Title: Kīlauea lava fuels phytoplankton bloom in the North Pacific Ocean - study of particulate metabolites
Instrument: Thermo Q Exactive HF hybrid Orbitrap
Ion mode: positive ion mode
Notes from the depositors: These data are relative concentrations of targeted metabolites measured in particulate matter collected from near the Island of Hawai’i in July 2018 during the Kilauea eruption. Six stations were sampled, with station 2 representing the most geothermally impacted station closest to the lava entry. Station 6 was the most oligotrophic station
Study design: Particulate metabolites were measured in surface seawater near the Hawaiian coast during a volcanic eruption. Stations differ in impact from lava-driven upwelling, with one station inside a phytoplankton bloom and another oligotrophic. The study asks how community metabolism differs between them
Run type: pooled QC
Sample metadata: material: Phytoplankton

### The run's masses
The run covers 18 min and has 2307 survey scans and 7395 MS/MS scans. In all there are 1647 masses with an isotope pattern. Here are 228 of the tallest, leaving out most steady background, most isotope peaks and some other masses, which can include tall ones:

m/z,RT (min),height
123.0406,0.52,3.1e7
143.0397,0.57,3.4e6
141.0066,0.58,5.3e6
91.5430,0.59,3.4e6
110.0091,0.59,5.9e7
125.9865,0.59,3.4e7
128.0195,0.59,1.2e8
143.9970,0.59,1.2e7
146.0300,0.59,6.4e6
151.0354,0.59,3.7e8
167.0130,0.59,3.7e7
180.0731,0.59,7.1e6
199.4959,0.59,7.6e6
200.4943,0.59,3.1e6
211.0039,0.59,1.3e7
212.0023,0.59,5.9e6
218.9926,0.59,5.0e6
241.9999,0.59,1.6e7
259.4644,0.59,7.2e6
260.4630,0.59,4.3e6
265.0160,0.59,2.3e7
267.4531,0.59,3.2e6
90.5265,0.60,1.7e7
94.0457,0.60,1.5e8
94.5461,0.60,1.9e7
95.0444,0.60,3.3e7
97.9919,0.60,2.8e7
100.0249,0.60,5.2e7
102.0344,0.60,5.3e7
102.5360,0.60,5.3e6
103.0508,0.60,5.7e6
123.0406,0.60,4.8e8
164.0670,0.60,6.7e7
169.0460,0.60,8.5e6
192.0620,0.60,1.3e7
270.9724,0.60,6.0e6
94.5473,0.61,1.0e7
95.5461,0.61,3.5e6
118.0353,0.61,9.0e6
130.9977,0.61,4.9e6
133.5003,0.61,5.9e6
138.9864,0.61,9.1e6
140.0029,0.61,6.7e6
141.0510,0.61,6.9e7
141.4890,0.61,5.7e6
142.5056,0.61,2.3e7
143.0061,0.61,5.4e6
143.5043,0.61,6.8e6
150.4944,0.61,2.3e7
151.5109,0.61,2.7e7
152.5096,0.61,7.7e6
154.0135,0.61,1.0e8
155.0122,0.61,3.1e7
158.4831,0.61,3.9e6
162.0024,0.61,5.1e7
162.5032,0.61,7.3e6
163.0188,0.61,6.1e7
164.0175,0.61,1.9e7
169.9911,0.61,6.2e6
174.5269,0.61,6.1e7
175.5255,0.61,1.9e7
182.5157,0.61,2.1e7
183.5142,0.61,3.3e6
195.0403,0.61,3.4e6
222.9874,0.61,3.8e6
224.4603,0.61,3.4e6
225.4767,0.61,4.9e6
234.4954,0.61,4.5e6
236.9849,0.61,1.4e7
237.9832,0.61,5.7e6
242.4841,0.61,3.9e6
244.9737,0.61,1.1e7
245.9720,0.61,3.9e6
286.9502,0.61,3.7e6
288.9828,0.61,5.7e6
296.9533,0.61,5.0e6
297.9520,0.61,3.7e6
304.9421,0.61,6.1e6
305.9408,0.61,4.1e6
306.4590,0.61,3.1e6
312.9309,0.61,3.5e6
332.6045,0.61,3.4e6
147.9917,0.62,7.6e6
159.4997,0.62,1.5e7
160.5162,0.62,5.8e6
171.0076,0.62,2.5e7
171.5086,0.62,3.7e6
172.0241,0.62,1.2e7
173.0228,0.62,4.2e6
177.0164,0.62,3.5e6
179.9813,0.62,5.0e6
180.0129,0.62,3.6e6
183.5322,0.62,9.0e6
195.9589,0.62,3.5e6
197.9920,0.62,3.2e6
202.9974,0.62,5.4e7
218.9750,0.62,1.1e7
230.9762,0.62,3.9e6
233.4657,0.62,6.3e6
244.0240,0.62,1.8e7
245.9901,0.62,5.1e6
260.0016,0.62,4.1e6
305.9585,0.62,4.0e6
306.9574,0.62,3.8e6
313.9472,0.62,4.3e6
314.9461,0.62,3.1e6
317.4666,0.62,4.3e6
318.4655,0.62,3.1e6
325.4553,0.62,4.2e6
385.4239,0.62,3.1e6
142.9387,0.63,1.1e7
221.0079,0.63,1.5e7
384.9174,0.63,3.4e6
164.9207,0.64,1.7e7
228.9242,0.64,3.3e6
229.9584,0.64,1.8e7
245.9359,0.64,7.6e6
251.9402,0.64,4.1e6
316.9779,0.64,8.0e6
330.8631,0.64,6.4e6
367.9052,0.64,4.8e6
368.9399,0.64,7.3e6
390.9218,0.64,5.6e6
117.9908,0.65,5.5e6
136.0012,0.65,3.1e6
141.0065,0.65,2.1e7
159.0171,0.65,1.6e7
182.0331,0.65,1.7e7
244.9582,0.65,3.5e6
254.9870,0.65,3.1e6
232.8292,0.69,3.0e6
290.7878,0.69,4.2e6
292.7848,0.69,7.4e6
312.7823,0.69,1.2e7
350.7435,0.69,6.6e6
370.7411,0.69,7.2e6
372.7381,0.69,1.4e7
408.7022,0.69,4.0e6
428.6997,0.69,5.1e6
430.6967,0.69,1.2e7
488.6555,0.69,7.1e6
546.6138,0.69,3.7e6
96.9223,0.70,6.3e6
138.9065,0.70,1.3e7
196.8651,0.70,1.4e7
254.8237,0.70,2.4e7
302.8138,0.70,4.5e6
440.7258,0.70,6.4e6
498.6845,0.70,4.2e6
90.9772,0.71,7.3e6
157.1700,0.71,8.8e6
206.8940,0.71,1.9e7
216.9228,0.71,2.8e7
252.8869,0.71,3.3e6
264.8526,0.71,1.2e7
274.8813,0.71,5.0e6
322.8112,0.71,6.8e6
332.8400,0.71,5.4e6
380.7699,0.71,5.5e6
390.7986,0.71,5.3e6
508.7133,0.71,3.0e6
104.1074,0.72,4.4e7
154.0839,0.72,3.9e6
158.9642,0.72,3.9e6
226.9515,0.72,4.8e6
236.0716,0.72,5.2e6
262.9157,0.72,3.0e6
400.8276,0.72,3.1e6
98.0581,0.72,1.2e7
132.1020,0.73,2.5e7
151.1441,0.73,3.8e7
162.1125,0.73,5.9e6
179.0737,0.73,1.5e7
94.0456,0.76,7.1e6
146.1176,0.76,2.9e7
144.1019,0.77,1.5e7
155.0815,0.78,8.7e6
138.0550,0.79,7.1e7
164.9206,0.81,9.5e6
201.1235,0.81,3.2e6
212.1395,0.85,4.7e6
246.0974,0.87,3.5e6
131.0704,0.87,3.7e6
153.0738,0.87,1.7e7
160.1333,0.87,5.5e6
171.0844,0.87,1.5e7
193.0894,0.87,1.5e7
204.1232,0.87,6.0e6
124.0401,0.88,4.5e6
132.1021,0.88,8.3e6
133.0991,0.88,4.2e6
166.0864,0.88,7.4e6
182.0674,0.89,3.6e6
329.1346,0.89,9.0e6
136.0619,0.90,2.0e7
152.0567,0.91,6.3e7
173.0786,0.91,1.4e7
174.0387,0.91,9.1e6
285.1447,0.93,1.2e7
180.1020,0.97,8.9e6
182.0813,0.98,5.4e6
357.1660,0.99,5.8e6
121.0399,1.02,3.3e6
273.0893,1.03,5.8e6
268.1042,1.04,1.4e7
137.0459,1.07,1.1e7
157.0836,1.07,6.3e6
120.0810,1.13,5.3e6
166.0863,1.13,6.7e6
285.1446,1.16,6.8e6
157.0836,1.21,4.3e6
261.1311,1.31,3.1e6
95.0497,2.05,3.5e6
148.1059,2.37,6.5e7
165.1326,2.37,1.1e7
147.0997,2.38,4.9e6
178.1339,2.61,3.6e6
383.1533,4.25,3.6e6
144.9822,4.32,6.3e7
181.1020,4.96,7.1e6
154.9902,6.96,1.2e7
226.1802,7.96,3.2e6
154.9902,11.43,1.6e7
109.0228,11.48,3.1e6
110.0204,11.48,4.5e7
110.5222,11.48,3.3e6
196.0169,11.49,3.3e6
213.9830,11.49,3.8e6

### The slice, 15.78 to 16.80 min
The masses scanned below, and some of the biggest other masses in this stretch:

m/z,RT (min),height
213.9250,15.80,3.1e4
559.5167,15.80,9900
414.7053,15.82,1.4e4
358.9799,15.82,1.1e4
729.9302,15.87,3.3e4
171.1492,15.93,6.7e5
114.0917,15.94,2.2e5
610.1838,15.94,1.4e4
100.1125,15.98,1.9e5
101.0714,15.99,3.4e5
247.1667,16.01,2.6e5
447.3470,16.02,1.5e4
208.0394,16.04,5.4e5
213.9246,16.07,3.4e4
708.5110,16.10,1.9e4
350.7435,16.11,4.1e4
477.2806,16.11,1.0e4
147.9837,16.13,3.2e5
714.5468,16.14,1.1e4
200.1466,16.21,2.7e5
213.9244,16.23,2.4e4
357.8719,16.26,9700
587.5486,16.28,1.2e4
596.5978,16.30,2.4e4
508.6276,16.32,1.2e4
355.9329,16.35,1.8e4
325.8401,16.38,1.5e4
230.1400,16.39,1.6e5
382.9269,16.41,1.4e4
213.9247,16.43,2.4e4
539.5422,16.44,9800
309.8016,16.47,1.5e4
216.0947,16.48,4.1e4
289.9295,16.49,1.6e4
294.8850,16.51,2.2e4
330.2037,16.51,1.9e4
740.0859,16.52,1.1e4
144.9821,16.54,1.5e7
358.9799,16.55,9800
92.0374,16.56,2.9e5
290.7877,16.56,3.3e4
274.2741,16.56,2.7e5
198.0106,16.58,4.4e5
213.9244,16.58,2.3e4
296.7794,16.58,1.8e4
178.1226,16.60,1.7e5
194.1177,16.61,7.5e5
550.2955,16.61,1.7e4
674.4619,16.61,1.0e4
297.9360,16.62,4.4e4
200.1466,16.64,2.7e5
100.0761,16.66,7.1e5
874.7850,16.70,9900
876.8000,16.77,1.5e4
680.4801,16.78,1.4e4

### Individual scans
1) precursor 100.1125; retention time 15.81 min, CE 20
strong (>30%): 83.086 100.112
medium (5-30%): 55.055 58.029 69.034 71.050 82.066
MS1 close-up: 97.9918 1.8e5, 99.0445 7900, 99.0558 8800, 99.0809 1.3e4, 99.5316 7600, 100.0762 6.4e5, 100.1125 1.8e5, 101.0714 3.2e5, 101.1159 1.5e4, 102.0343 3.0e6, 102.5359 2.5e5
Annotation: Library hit: Cyclohexylamine; C6H13N; [M+H]+; NC1CCCCC1.
Fragment ions:
  55.055 C4H7+ loss of C2H7N
  83.086 C6H11+ loss of NH3
  100.112 C6H14N+ (precursor)

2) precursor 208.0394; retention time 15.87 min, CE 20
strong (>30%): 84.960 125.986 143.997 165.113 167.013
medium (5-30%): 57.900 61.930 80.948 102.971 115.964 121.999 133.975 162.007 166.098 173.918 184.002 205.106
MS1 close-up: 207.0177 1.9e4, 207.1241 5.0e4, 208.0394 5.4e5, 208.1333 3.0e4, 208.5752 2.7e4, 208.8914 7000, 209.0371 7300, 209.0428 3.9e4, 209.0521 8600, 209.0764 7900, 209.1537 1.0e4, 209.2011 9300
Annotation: Probably not a sample metabolite as such: calcium adduct ion, CaC7H10N3O2+. This scan alone may not settle the call. (p = 0.79)

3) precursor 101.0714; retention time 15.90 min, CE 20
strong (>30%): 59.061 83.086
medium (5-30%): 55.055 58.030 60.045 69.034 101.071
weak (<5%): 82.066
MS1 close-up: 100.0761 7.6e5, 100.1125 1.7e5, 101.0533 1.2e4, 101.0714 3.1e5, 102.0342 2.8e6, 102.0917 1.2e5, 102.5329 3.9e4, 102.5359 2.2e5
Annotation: Ion C4H9N2O+, likely [M+H]+ of C4H8N2O; structure open. (p = 0.90).
Fragment ions:
  58.030 C2H4NO+ loss of C2H5N
  59.061 C2H7N2+ loss of C2H2O
  60.045 C2H6NO+ loss of C2H3N
  101.071 C4H9N2O+ (precursor)
Chance of each structure for C4H8N2O [M+H]+:
  20% CC(=O)N(C)C=N (in silico)
  80% none of these

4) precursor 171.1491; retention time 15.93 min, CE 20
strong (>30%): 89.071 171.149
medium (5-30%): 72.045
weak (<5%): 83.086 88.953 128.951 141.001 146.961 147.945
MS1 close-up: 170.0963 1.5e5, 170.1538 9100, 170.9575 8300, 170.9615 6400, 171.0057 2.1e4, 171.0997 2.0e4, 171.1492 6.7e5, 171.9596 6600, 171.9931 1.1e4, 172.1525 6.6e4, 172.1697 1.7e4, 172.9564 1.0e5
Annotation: Ion C9H19N2O+, likely [M+H]+ of C9H18N2O; structure open. This scan alone may not settle the call. (p = 0.84).
Fragment ions:
  72.045 C3H6NO+ loss of C6H13N
  83.086 C6H11+ loss of C3H8N2O
  89.071 C3H9N2O+ loss of C6H10
  171.149 C9H19N2O+ (precursor)
Chance of each structure for C9H18N2O [M+H]+:
  32% 3-Cyclohexyl-1,1-dimethylurea, CN(C)C(=O)NC1CCCCC1
  68% none of these

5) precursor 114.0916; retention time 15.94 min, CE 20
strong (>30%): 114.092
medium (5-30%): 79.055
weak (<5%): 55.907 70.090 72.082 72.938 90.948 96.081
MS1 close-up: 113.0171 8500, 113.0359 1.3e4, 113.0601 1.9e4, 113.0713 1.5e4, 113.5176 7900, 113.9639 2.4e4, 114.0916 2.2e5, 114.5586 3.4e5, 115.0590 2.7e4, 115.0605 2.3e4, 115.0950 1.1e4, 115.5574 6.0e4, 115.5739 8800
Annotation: Tentatively Caprolactam, OC1=NCCCCC1 (C6H11NO, [M+H]+). (p = 0.63) The spectrum may be mixed.
Fragment ions:
  72.082 C4H10N+ loss of C2H2O
  79.055 C6H7+ loss of H2O + NH3
  96.081 C6H10N+ loss of H2O
  114.092 C6H12NO+ (precursor)
Chance of each structure for C6H11NO [M+H]+:
  63% Caprolactam, OC1=NCCCCC1
  4% Cyclohexanone oxime, ON=C1CCCCC1
  33% none of these

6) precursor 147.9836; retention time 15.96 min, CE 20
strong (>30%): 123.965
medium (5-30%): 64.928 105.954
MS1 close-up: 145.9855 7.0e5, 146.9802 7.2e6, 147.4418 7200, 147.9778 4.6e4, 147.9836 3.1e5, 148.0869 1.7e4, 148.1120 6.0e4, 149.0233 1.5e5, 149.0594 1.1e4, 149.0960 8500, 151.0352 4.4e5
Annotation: Reads as inorganic or metal-containing ion. (p = 0.80)

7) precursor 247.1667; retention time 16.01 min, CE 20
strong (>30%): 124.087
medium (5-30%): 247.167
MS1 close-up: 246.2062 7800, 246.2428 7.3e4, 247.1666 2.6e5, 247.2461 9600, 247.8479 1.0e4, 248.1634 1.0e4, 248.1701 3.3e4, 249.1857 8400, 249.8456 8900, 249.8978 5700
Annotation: Ion formula C12H19N6+; adduct and structure open. (p = 0.93).
Fragment ions:
  124.087 C6H10N3+ loss of C6H9N3
  247.167 C12H19N6+ (precursor)

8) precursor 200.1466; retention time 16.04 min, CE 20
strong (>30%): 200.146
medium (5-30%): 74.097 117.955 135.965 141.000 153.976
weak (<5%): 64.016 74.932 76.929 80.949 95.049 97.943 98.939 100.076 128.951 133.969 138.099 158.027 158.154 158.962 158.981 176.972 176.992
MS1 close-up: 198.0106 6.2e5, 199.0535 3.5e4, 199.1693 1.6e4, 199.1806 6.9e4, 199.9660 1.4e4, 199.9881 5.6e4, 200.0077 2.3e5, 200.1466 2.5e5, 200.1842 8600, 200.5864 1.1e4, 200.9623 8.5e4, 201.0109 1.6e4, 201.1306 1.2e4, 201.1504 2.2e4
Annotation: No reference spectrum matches. No confident formula. The spectrum may be mixed.

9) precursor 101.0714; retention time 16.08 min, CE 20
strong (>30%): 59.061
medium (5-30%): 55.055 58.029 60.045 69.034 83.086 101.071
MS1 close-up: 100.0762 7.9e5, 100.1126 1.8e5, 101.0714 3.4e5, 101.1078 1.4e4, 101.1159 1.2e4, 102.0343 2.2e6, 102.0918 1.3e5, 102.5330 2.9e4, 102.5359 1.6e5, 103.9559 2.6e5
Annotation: Ion C4H9N2O+, likely [M+H]+ of C4H8N2O; structure open. (p = 0.91). Class: Carboxylic acids and derivatives.
Fragment ions:
  58.029 C2H4NO+ loss of C2H5N
  59.061 C2H7N2+ loss of C2H2O
  60.045 C2H6NO+ loss of C2H3N
  101.071 C4H9N2O+ (precursor)
Chance of each structure for C4H8N2O [M+H]+:
  20% CC(=O)N(C)C=N (in silico)
  80% none of these

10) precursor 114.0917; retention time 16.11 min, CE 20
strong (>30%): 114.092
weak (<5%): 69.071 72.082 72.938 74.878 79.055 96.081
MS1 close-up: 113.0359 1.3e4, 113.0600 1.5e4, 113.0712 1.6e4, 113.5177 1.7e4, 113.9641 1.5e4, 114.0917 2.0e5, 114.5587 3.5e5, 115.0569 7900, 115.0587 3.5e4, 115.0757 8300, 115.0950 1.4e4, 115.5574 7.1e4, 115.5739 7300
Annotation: Ion formula C6H12NO+; adduct and structure open. (p = 1.00).
Fragment ions:
  69.071 C5H9+ loss of CH3NO
  72.082 C4H10N+ loss of C2H2O
  79.055 C6H7+ loss of H2O + NH3
  96.081 C6H10N+ loss of H2O
  114.092 C6H12NO+ (precursor)

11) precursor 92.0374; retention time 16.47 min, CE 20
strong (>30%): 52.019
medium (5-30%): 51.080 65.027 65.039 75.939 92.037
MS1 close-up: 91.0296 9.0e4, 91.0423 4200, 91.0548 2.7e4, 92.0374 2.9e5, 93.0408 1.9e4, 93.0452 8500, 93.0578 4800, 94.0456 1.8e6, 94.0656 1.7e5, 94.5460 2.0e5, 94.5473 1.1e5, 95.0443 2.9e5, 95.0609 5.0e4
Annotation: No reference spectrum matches. No confident formula. Neutral losses: HCN to 65.027.

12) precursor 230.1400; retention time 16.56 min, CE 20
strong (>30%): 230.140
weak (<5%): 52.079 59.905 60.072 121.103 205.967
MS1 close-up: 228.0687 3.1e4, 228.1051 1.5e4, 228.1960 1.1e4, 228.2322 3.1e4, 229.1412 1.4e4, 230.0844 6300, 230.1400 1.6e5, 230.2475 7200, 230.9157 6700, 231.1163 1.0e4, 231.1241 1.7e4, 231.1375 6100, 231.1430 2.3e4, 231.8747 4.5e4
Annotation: Ion formula C12H16N5+; adduct and structure open. This scan alone may not settle the call.

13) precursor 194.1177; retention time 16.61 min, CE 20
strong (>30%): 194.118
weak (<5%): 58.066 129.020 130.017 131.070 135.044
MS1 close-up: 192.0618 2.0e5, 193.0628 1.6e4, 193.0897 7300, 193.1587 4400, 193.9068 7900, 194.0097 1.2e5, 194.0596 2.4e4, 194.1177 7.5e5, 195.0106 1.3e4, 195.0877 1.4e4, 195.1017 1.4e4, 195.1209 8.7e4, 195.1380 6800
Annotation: Ion C11H16NO2+, likely [M+H]+ of C11H15NO2; structure open. (p = 0.72).
Fragment ions:
  58.066 C3H8N+ loss of C8H8O2
  135.044 C8H7O2+ loss of C3H9N
  194.118 C11H16NO2+ (precursor)
Chance of each structure for C11H15NO2 [M+H]+:
  28% 1,3-Benzodioxolylbutanamine, CCC(N)Cc1ccc2c(c1)OCO2
  4% 3-[[ethyl(methyl)amino]methyl]benzoic acid, CCN(C)Cc1cccc(C(=O)O)c1
  68% none of these

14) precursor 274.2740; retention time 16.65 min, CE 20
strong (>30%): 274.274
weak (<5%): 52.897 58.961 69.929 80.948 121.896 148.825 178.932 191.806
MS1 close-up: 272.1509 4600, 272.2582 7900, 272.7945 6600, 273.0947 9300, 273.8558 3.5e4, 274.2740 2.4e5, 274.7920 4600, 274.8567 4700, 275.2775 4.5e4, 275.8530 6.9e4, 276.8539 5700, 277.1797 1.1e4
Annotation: Tentative composition C16H36NO2+.

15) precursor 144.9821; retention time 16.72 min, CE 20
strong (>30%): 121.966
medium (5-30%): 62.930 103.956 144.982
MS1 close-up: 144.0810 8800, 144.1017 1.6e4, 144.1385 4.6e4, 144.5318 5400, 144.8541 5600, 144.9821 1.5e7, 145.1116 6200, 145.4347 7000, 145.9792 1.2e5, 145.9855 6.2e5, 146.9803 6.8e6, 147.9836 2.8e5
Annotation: Reads as inorganic or metal-containing ion. (p = 0.80)

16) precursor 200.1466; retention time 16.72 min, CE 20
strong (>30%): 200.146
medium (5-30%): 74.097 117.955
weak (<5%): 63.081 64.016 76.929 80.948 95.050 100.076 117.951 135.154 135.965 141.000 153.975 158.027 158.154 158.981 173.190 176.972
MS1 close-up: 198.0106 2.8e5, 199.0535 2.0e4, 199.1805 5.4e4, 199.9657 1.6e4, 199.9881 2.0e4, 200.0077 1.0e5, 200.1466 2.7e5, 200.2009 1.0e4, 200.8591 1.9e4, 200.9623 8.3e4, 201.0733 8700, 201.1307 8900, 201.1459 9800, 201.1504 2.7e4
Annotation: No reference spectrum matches. No confident formula.

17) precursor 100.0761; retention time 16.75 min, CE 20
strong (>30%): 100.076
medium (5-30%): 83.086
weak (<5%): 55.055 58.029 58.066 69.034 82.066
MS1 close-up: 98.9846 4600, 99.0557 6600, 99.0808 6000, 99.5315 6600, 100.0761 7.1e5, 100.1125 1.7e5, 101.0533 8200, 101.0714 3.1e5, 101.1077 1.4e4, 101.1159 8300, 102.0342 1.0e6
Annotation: Tentative composition C5H10NO+.

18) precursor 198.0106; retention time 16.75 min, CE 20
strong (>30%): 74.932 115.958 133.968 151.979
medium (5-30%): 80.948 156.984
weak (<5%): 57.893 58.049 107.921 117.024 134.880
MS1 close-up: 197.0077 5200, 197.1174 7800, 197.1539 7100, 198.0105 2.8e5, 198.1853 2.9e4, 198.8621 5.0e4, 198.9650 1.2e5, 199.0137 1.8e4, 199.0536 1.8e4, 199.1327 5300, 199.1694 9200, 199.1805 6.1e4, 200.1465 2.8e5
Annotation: Reads as inorganic or metal-containing ion. (p = 0.80)

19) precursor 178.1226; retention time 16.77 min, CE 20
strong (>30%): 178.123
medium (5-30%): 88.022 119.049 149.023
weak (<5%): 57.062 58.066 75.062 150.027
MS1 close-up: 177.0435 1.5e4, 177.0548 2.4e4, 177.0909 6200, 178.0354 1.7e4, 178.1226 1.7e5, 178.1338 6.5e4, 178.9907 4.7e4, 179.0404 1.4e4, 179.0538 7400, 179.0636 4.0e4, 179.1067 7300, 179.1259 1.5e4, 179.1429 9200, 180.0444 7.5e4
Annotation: Tentative composition C11H16NO+.

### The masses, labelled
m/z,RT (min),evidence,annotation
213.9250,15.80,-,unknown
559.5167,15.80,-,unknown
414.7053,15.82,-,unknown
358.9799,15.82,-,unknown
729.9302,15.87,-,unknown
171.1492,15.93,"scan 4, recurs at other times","probably C9H18N2O [M+H]+ (perhaps background, or a peak's tail)"
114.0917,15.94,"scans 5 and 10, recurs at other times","tentatively Caprolactam, C6H11NO [M+H]+ (the spectrum may be mixed), usually a lab contaminant (perhaps background, or a peak's tail)"
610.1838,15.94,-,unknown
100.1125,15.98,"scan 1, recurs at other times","putatively Cyclohexylamine, C6H13N [M+H]+, usually a lab contaminant (perhaps background, or a peak's tail)"
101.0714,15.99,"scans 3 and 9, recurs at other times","probably C4H8N2O [M+H]+ (perhaps background, or a peak's tail)"
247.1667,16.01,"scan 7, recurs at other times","C12H19N6+ (perhaps background, or a peak's tail)"
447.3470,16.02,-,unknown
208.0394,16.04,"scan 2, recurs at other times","probably a calcium adduct ion (perhaps background, or a peak's tail)"
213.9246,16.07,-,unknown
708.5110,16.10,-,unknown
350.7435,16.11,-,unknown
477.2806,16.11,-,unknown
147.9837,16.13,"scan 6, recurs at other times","probably an inorganic or metal-containing ion (perhaps background, or a peak's tail)"
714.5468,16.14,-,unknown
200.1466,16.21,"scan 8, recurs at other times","unknown (perhaps background, or a peak's tail)"
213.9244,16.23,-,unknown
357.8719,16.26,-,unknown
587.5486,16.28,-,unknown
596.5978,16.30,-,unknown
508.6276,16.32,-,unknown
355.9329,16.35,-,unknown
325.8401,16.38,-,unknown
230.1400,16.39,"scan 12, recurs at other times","probably C12H16N5+ (perhaps background, or a peak's tail)"
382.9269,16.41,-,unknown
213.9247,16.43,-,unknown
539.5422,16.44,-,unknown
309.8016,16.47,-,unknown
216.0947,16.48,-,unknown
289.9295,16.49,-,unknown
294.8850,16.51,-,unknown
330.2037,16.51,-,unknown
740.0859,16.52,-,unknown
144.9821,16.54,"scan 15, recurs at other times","probably an inorganic or metal-containing ion (perhaps background, or a peak's tail)"
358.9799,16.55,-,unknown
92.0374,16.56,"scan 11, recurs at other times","unknown (perhaps background, or a peak's tail)"
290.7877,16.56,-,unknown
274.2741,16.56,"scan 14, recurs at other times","tentatively C16H36NO2+ (perhaps background, or a peak's tail)"
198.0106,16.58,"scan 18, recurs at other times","probably an inorganic or metal-containing ion (perhaps background, or a peak's tail)"
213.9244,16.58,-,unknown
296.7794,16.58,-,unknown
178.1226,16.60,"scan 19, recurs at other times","tentatively C11H16NO+ (perhaps background, or a peak's tail)"
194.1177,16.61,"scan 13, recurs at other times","probably C11H15NO2 [M+H]+ (perhaps background, or a peak's tail)"
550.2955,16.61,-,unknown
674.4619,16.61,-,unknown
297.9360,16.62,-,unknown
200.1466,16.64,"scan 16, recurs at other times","unknown (perhaps background, or a peak's tail)"
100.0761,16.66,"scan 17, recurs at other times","tentatively C5H10NO+ (perhaps background, or a peak's tail)"
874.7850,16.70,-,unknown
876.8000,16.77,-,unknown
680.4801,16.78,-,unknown